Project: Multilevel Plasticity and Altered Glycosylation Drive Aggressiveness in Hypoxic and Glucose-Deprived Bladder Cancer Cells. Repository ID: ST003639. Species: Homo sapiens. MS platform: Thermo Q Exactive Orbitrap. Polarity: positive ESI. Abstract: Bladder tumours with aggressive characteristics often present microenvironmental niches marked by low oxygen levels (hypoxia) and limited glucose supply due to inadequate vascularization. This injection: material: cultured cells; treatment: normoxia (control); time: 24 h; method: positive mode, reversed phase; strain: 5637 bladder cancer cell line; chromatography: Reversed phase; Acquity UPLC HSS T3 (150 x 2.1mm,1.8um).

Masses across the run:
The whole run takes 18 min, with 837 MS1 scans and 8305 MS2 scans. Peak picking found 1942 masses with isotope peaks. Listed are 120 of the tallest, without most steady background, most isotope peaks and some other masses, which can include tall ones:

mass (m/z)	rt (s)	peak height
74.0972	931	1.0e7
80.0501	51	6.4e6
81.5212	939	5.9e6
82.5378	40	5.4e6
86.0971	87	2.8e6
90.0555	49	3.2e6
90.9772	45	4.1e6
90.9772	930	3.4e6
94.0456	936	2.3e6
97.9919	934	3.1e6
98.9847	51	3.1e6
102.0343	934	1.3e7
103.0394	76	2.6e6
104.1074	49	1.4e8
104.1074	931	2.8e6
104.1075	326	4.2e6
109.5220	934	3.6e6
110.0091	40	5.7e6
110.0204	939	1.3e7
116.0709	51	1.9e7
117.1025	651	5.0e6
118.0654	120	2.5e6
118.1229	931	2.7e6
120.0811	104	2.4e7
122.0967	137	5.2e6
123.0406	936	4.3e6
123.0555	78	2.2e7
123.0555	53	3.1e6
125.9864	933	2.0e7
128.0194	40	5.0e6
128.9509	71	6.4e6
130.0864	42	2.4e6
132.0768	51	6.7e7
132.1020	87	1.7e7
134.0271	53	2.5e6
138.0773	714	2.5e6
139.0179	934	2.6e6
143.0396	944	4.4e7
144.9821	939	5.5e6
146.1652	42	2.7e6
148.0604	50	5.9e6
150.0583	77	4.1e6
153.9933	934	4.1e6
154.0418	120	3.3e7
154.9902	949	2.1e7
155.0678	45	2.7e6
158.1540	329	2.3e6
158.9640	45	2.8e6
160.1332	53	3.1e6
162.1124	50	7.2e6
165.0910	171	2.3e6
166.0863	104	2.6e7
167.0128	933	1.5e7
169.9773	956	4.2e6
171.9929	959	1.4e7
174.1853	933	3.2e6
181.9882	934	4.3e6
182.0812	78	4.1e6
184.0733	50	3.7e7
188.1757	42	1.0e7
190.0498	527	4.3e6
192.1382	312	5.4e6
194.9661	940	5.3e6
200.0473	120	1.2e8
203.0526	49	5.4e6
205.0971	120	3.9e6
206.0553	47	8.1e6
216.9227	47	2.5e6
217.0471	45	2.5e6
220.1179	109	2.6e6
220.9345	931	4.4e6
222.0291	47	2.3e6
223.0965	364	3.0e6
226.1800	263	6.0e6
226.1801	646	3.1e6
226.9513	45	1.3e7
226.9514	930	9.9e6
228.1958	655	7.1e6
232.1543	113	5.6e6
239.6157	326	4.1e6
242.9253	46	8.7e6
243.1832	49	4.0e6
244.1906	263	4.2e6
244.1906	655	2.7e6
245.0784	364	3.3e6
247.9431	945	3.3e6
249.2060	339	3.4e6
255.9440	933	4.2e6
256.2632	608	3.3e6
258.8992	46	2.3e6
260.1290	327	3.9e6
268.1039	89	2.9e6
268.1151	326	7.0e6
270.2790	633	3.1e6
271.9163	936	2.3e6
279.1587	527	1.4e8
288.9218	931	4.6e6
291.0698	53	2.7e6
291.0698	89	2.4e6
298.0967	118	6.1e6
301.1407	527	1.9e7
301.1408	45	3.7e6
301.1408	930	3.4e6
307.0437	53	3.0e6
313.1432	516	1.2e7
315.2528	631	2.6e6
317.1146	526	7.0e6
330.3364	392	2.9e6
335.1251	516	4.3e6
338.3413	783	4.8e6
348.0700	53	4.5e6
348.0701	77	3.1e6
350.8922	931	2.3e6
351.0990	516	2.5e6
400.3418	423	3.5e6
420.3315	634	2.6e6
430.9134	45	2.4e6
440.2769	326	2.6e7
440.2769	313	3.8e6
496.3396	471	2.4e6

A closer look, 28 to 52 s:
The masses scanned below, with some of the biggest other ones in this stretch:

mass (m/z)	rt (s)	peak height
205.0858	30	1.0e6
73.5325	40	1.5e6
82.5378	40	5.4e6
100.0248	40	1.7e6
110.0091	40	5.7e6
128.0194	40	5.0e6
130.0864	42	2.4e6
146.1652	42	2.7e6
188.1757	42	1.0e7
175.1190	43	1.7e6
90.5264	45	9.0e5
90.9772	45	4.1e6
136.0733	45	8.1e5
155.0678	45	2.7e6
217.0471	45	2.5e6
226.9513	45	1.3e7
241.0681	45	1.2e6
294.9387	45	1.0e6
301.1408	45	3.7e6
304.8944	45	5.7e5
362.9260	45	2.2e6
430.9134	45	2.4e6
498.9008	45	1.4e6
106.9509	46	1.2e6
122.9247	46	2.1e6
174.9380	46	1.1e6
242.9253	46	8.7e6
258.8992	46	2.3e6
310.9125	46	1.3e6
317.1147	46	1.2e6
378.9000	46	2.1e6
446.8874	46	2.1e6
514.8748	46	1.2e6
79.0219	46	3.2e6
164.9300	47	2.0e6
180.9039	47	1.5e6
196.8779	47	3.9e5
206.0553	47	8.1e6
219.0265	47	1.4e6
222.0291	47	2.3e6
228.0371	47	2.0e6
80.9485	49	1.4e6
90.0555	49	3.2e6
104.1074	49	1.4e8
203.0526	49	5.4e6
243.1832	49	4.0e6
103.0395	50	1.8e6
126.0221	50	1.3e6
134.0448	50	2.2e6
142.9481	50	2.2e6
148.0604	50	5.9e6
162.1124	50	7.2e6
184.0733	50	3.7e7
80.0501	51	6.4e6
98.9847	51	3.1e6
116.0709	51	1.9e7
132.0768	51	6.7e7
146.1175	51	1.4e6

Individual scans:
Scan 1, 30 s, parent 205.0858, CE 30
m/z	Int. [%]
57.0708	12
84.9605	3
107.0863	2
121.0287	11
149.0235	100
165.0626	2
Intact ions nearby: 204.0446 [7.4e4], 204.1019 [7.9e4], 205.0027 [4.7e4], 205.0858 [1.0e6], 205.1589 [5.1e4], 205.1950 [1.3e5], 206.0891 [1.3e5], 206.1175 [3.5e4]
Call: Likely Monobutyl phthalate, CCCCOC(=O)c1ccccc1C(=O)O or a close isomer (C12H14O4, [M+H-H2O]+). Estimated probability 0.86. Likely class: Benzene and substituted derivatives.
Candidates for C12H14O4 [M+H-H2O]+, with the chance of each: Monobutyl phthalate, CCCCOC(=O)c1ccccc1C(=O)O: 0.48; something else: 0.52
Fragment ions: 149.0235 C8H5O3+; 121.0287 C7H5O2+; 57.0708 C4H9+

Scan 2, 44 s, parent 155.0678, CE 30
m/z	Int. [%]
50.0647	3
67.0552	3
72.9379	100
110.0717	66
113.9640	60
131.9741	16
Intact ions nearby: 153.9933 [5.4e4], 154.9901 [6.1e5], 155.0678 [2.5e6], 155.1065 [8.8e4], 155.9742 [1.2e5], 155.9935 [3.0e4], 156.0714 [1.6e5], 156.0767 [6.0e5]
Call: Ion formula C6H12NaO3+; adduct and structure open. Another ion of the same compound would help confirm this. Much of the strong signal is not assigned to this ion.

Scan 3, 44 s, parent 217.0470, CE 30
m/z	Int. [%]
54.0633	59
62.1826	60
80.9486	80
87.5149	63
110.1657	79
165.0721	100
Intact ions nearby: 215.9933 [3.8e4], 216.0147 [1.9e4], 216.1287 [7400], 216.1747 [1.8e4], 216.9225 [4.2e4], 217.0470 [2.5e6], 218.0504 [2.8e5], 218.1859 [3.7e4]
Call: Best ion formula, uncertain: C5H14O7P+. Much of the strong signal is not assigned to this ion.

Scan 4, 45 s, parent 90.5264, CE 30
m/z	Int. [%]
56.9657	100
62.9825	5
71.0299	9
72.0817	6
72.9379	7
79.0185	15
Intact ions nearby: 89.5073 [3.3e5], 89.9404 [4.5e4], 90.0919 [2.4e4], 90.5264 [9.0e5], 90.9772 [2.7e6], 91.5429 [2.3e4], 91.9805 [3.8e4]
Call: Not annotated. The spectrum may be mixed.

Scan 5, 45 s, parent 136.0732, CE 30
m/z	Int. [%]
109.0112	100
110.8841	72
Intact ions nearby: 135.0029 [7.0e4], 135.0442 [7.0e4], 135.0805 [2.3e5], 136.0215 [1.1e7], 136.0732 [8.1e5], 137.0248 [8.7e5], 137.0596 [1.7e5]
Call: Best ion formula, uncertain: C6H11NNaO+. Another ion of the same compound would help confirm this. The spectrum may be mixed.

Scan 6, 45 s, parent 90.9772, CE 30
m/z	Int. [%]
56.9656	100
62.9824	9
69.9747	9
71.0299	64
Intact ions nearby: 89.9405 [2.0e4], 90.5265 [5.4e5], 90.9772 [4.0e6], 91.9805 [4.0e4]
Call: Reads as salt cluster ion. Estimated probability 0.80.

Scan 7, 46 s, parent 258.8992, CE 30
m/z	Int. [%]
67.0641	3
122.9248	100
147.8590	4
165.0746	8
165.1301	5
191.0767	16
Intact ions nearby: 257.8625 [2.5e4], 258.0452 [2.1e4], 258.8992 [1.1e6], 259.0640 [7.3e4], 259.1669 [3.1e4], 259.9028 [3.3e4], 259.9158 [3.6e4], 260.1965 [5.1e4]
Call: Likely salt cluster ion: C3H3O6Na2K2+. This scan alone may not settle the call. Estimated probability 0.95.

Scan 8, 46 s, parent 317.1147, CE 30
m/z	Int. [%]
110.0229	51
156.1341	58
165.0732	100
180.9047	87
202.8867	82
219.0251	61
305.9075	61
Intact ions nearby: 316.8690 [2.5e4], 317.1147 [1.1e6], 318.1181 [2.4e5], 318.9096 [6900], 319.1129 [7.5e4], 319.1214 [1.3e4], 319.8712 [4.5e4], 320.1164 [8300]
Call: Ion formula C16H22KO4+; adduct and structure open. Another ion of the same compound would help confirm this. Much of the strong signal is not assigned to this ion.

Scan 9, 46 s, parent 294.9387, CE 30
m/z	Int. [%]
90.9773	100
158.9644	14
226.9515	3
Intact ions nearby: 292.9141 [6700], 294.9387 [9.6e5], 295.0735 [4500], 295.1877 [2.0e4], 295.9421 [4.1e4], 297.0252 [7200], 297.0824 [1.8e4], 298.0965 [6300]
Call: Reads as salt cluster ion. Estimated probability 0.80.

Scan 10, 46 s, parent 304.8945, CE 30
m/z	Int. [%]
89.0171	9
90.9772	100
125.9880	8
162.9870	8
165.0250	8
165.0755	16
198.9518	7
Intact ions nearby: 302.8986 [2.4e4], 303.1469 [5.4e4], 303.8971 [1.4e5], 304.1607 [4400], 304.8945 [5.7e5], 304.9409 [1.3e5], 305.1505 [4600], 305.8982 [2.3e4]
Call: Reads as inorganic or metal-containing ion. Estimated probability 0.65.

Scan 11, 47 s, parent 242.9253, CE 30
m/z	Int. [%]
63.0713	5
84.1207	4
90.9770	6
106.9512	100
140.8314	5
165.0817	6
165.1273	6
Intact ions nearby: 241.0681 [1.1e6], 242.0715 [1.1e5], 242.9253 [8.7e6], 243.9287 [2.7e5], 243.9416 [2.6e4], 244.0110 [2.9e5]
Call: Reads as inorganic or metal-containing ion. Estimated probability 0.65.

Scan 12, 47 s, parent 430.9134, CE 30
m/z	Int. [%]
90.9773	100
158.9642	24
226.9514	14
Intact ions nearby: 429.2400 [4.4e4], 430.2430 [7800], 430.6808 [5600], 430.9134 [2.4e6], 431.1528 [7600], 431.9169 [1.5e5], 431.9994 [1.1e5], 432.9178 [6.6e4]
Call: Reads as salt cluster ion. Estimated probability 0.84.

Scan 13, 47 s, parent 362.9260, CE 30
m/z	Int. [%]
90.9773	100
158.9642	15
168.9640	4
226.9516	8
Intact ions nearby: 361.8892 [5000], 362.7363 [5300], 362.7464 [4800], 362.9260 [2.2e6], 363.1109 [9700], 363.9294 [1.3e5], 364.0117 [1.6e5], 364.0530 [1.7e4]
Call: Reads as salt cluster ion. Estimated probability 0.80.

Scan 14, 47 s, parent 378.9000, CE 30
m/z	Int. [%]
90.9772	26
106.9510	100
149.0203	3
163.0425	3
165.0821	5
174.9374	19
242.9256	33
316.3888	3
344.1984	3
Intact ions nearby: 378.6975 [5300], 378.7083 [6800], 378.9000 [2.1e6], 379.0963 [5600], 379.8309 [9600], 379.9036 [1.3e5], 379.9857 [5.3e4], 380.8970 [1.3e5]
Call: Reads as inorganic or metal-containing ion. Estimated probability 0.80.

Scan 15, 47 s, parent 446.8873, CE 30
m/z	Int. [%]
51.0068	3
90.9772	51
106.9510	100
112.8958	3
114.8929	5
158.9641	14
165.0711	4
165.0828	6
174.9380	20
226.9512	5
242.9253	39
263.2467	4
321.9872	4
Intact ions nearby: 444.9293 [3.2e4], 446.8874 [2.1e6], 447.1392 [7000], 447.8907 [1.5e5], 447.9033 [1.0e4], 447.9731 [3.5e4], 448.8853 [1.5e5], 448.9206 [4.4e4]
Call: Reads as inorganic or metal-containing ion. Estimated probability 0.80.

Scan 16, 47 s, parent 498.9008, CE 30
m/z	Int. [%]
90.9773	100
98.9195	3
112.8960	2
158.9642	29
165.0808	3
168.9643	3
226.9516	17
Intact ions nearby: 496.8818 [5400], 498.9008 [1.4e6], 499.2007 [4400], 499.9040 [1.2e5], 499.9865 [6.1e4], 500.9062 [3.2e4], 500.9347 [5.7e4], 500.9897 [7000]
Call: Reads as salt cluster ion. Estimated probability 0.96.

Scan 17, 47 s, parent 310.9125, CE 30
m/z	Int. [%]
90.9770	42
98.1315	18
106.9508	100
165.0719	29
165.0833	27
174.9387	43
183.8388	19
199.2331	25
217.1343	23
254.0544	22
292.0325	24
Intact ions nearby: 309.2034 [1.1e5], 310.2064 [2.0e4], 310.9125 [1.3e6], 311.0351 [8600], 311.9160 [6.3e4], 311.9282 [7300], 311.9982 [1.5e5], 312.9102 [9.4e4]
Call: Reads as inorganic or metal-containing ion. This scan alone may not settle the call. Estimated probability 0.78.

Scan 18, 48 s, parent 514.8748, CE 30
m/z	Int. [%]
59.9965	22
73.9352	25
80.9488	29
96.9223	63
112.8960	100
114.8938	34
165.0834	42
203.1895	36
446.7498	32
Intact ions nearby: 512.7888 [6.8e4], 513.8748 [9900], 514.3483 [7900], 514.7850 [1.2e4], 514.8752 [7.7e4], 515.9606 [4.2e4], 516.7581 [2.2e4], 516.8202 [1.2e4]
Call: Reads as inorganic or metal-containing ion. Estimated probability 0.65.

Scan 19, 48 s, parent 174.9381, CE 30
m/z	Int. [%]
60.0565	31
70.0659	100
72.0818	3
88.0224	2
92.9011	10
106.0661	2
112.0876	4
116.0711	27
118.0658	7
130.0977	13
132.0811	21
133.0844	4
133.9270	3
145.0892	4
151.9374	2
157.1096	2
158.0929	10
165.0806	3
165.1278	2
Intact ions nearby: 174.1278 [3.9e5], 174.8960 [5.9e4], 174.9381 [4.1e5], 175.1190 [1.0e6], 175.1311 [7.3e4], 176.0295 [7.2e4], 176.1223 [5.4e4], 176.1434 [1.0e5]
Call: No annotation. The spectrum may be mixed.

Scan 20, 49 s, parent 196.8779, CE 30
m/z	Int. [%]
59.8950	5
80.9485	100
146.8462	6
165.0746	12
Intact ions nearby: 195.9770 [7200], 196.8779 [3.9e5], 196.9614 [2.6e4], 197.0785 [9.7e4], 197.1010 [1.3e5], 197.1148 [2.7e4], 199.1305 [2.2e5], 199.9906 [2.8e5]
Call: Reads as inorganic or metal-containing ion. Estimated probability 0.65.

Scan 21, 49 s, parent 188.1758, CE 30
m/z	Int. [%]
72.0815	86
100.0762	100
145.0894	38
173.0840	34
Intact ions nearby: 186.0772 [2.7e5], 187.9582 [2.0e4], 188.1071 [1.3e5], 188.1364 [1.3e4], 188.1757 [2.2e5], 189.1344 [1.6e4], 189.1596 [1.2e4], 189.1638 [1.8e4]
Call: [M+H]+ of C9H21N3O; a weak lead is N1-Acetylspermidine, CC(=O)NCCCNCCCCN or something close to it. Estimated probability 0.52.
Candidates for C9H21N3O [M+H]+, with the chance of each: N1-Acetylspermidine, CC(=O)NCCCNCCCCN: 0.41; CNCCCNCCCNC(C)=O (in silico): 0.03; something else: 0.56
Fragment ions: 100.0762 C5H10NO+; 72.0815 C4H10N+

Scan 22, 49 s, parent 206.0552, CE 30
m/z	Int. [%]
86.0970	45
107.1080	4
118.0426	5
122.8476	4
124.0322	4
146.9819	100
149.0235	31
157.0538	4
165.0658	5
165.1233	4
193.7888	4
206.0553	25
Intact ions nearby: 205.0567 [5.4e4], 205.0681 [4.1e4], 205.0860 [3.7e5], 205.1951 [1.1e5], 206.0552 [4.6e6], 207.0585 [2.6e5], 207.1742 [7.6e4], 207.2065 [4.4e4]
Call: Likely Phosphocholine, C[N+](C)(C)CCOP(=O)([O-])O (C5H14NO4P, [M+Na]+). Estimated probability 0.77.
Candidates for C5H14NO4P [M+Na]+, with the chance of each: Phosphocholine, C[N+](C)(C)CCOP(=O)([O-])O: 0.77; something else: 0.23
Fragment ions: 206.0553 precursor; 146.9819 C2H5NaO4P+; 86.0970 C5H12N+

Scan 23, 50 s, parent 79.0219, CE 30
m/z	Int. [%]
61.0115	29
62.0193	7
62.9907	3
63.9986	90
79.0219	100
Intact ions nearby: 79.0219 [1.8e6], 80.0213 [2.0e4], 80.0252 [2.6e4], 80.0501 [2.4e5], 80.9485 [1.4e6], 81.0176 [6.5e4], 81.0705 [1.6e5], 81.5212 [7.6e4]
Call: Best ion formula, uncertain: C2H7OS+. Estimated probability 0.90.
Candidates for C2H6OS [M+H]+, with the chance of each: Dimethyl sulfoxide, C[S+](C)[O-]: 0.41; 2-Mercaptoethanol, OCCS: 0.04; something else: 0.55
Fragment ions: 79.0219 precursor; 61.0115 C2H5S+

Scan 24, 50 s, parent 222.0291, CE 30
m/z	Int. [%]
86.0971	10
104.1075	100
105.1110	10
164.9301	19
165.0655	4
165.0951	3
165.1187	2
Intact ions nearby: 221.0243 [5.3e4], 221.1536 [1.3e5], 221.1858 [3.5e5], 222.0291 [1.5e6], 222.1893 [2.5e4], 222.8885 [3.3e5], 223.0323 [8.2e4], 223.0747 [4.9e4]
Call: Elutes with scan 22, and the two masses fit one molecule, C5H14NO4P, as [M+Na]+ there and [M+K]+ here. [M+K]+ of C5H14NO4P; best candidate, uncertain: Phosphocholine, C[N+](C)(C)CCOP(=O)([O-])O. This scan alone may not settle the call. Estimated probability 0.53.
Candidates for C5H14NO4P [M+K]+, with the chance of each: Phosphocholine, C[N+](C)(C)CCOP(=O)([O-])O: 0.53; something else: 0.47
Fragment ions: 104.1075 C5H14NO+; 86.0971 C5H12N+

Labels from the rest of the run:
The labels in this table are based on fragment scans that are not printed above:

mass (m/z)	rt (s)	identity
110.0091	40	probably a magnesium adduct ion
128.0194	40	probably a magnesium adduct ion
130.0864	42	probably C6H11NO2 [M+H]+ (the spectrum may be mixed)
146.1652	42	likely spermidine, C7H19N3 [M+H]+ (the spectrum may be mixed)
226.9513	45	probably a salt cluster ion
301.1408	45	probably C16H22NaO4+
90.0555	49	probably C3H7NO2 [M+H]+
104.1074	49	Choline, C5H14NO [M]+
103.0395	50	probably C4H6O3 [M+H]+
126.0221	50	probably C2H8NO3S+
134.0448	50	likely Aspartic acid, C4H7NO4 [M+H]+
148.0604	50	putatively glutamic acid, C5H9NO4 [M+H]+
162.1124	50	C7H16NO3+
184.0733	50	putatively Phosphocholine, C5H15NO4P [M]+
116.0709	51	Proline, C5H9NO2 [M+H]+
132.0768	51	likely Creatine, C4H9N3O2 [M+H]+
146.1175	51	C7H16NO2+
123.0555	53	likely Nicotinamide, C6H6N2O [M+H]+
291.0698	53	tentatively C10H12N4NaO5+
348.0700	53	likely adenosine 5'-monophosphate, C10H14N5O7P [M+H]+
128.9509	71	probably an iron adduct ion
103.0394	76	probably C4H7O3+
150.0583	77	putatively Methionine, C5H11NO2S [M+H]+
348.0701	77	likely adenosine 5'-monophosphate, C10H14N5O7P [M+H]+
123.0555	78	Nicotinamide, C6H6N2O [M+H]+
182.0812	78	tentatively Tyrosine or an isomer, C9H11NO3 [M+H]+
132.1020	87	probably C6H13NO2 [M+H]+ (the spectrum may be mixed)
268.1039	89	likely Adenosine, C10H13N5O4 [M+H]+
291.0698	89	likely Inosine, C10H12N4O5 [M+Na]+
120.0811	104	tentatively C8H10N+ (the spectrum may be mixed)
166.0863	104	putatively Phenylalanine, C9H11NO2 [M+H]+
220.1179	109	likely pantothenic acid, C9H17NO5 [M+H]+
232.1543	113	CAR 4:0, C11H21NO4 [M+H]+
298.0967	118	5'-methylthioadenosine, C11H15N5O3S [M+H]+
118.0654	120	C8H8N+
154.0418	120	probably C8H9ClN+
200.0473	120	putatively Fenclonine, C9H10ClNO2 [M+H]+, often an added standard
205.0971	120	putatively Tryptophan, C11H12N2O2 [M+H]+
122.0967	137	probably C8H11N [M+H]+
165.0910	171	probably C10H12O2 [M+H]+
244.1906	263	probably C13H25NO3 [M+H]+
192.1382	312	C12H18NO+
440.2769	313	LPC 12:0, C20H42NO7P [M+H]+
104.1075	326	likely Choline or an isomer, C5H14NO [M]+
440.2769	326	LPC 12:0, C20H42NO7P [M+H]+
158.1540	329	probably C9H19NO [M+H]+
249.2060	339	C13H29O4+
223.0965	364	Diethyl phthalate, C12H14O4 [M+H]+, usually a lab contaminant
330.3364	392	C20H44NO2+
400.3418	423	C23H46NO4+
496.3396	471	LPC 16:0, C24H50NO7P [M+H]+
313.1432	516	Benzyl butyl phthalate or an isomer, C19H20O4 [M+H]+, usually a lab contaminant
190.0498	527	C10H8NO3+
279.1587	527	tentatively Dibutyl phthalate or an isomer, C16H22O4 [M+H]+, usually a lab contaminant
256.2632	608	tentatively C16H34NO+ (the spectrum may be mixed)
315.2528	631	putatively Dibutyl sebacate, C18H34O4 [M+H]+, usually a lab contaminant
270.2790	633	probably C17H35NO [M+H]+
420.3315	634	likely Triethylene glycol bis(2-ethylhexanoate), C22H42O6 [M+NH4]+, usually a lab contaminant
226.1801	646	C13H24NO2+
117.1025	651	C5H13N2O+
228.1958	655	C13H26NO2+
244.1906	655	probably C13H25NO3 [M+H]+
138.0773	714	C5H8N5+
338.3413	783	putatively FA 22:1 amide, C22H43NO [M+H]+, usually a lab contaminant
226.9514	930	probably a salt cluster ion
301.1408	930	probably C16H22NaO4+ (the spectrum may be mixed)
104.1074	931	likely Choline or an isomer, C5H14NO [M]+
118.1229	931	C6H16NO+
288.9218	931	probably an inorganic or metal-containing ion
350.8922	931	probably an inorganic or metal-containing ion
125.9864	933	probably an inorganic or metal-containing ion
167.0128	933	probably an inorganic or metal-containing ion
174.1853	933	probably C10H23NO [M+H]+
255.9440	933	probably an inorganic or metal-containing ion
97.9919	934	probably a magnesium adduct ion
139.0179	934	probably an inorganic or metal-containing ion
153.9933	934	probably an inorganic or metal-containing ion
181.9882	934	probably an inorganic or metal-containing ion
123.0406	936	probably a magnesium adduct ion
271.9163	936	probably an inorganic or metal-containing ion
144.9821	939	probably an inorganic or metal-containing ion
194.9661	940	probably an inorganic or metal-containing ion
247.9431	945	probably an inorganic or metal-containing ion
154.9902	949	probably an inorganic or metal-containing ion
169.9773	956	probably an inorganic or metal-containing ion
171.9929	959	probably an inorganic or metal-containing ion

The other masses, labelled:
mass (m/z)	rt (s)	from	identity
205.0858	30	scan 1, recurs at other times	likely Monobutyl phthalate or an isomer, C12H14O4 [M+H-H2O]+, usually a lab contaminant (perhaps background, or a peak's tail)
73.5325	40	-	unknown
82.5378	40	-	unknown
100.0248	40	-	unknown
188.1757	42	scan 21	tentatively N1-Acetylspermidine or an isomer, C9H21N3O [M+H]+
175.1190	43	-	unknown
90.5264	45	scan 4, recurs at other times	unknown (perhaps background, or a peak's tail)
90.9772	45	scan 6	probably a salt cluster ion
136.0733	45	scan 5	tentatively C6H11NNaO+ (the spectrum may be mixed)
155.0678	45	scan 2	probably C6H12NaO3+ (the spectrum may be mixed)
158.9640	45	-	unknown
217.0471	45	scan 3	tentatively C5H14O7P+ (the spectrum may be mixed)
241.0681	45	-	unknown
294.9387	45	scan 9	probably a salt cluster ion
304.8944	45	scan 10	probably an inorganic or metal-containing ion
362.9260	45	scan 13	probably a salt cluster ion
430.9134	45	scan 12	probably a salt cluster ion
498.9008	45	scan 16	probably a salt cluster ion
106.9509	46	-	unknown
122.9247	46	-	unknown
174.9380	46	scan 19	unknown
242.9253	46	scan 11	probably an inorganic or metal-containing ion
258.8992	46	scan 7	probably a salt cluster ion
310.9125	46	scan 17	probably an inorganic or metal-containing ion
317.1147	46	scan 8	probably C16H22KO4+ (the spectrum may be mixed)
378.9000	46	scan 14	probably an inorganic or metal-containing ion
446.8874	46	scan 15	probably an inorganic or metal-containing ion
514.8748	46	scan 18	probably an inorganic or metal-containing ion
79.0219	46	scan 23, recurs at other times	tentatively C2H7OS+ (perhaps background, or a peak's tail)
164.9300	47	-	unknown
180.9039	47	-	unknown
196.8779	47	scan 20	probably an inorganic or metal-containing ion
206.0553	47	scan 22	likely Phosphocholine, C5H14NO4P [M+Na]+
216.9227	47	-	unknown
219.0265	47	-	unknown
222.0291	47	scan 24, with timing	probably [M+K]+ of the molecule that gives 206.0553 (likely Phosphocholine)
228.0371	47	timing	probably [M+2Na-H]+ of the molecule that gives 206.0553 (likely Phosphocholine)
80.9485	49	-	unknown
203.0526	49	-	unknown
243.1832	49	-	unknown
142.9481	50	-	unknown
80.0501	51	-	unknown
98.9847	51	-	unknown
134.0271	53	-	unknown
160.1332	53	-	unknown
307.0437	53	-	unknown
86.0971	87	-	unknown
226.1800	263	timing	probably [M+H-H2O]+ of the molecule that gives 244.1906 (C13H25NO3)
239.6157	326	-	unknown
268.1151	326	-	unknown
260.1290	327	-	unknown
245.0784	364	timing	probably [M+Na]+ of the molecule that gives 223.0965 (Diethyl phthalate), usually a lab contaminant
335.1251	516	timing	probably [M+Na]+ of the molecule that gives 313.1432 (Benzyl butyl phthalate or an isomer), usually a lab contaminant
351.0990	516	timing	probably [M+K]+ of the molecule that gives 313.1432 (Benzyl butyl phthalate or an isomer), usually a lab contaminant
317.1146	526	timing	probably [M+K]+ of the molecule that gives 279.1587 (tentatively Dibutyl phthalate or an isomer), usually a lab contaminant
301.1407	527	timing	probably [M+Na]+ of the molecule that gives 279.1587 (tentatively Dibutyl phthalate or an isomer), usually a lab contaminant
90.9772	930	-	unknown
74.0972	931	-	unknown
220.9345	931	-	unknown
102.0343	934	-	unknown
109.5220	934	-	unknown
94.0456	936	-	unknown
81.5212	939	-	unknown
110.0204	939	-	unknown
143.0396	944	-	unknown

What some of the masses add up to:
- At 47 s, 3 masses probably come from one molecule, likely Phosphocholine (C5H14NO4P): 206.0553 [M+Na]+, 222.0291 [M+K]+ and 228.0371 [M+2Na-H]+.
- At 263 s, 2 masses probably come from one molecule, C13H25NO3: 244.1906 [M+H]+ and 226.1800 [M+H-H2O]+.
- At 364 s, 2 masses probably come from one molecule, Diethyl phthalate (C12H14O4), usually a lab contaminant: 223.0965 [M+H]+ and 245.0784 [M+Na]+.
- At 516 s, 3 masses probably come from one molecule, Benzyl butyl phthalate or an isomer (C19H20O4), usually a lab contaminant: 313.1432 [M+H]+, 335.1251 [M+Na]+ and 351.0990 [M+K]+.
- At 527 s, 3 masses probably come from one molecule, tentatively Dibutyl phthalate or an isomer (C16H22O4), usually a lab contaminant: 279.1587 [M+H]+, 301.1407 [M+Na]+ and 317.1146 [M+K]+.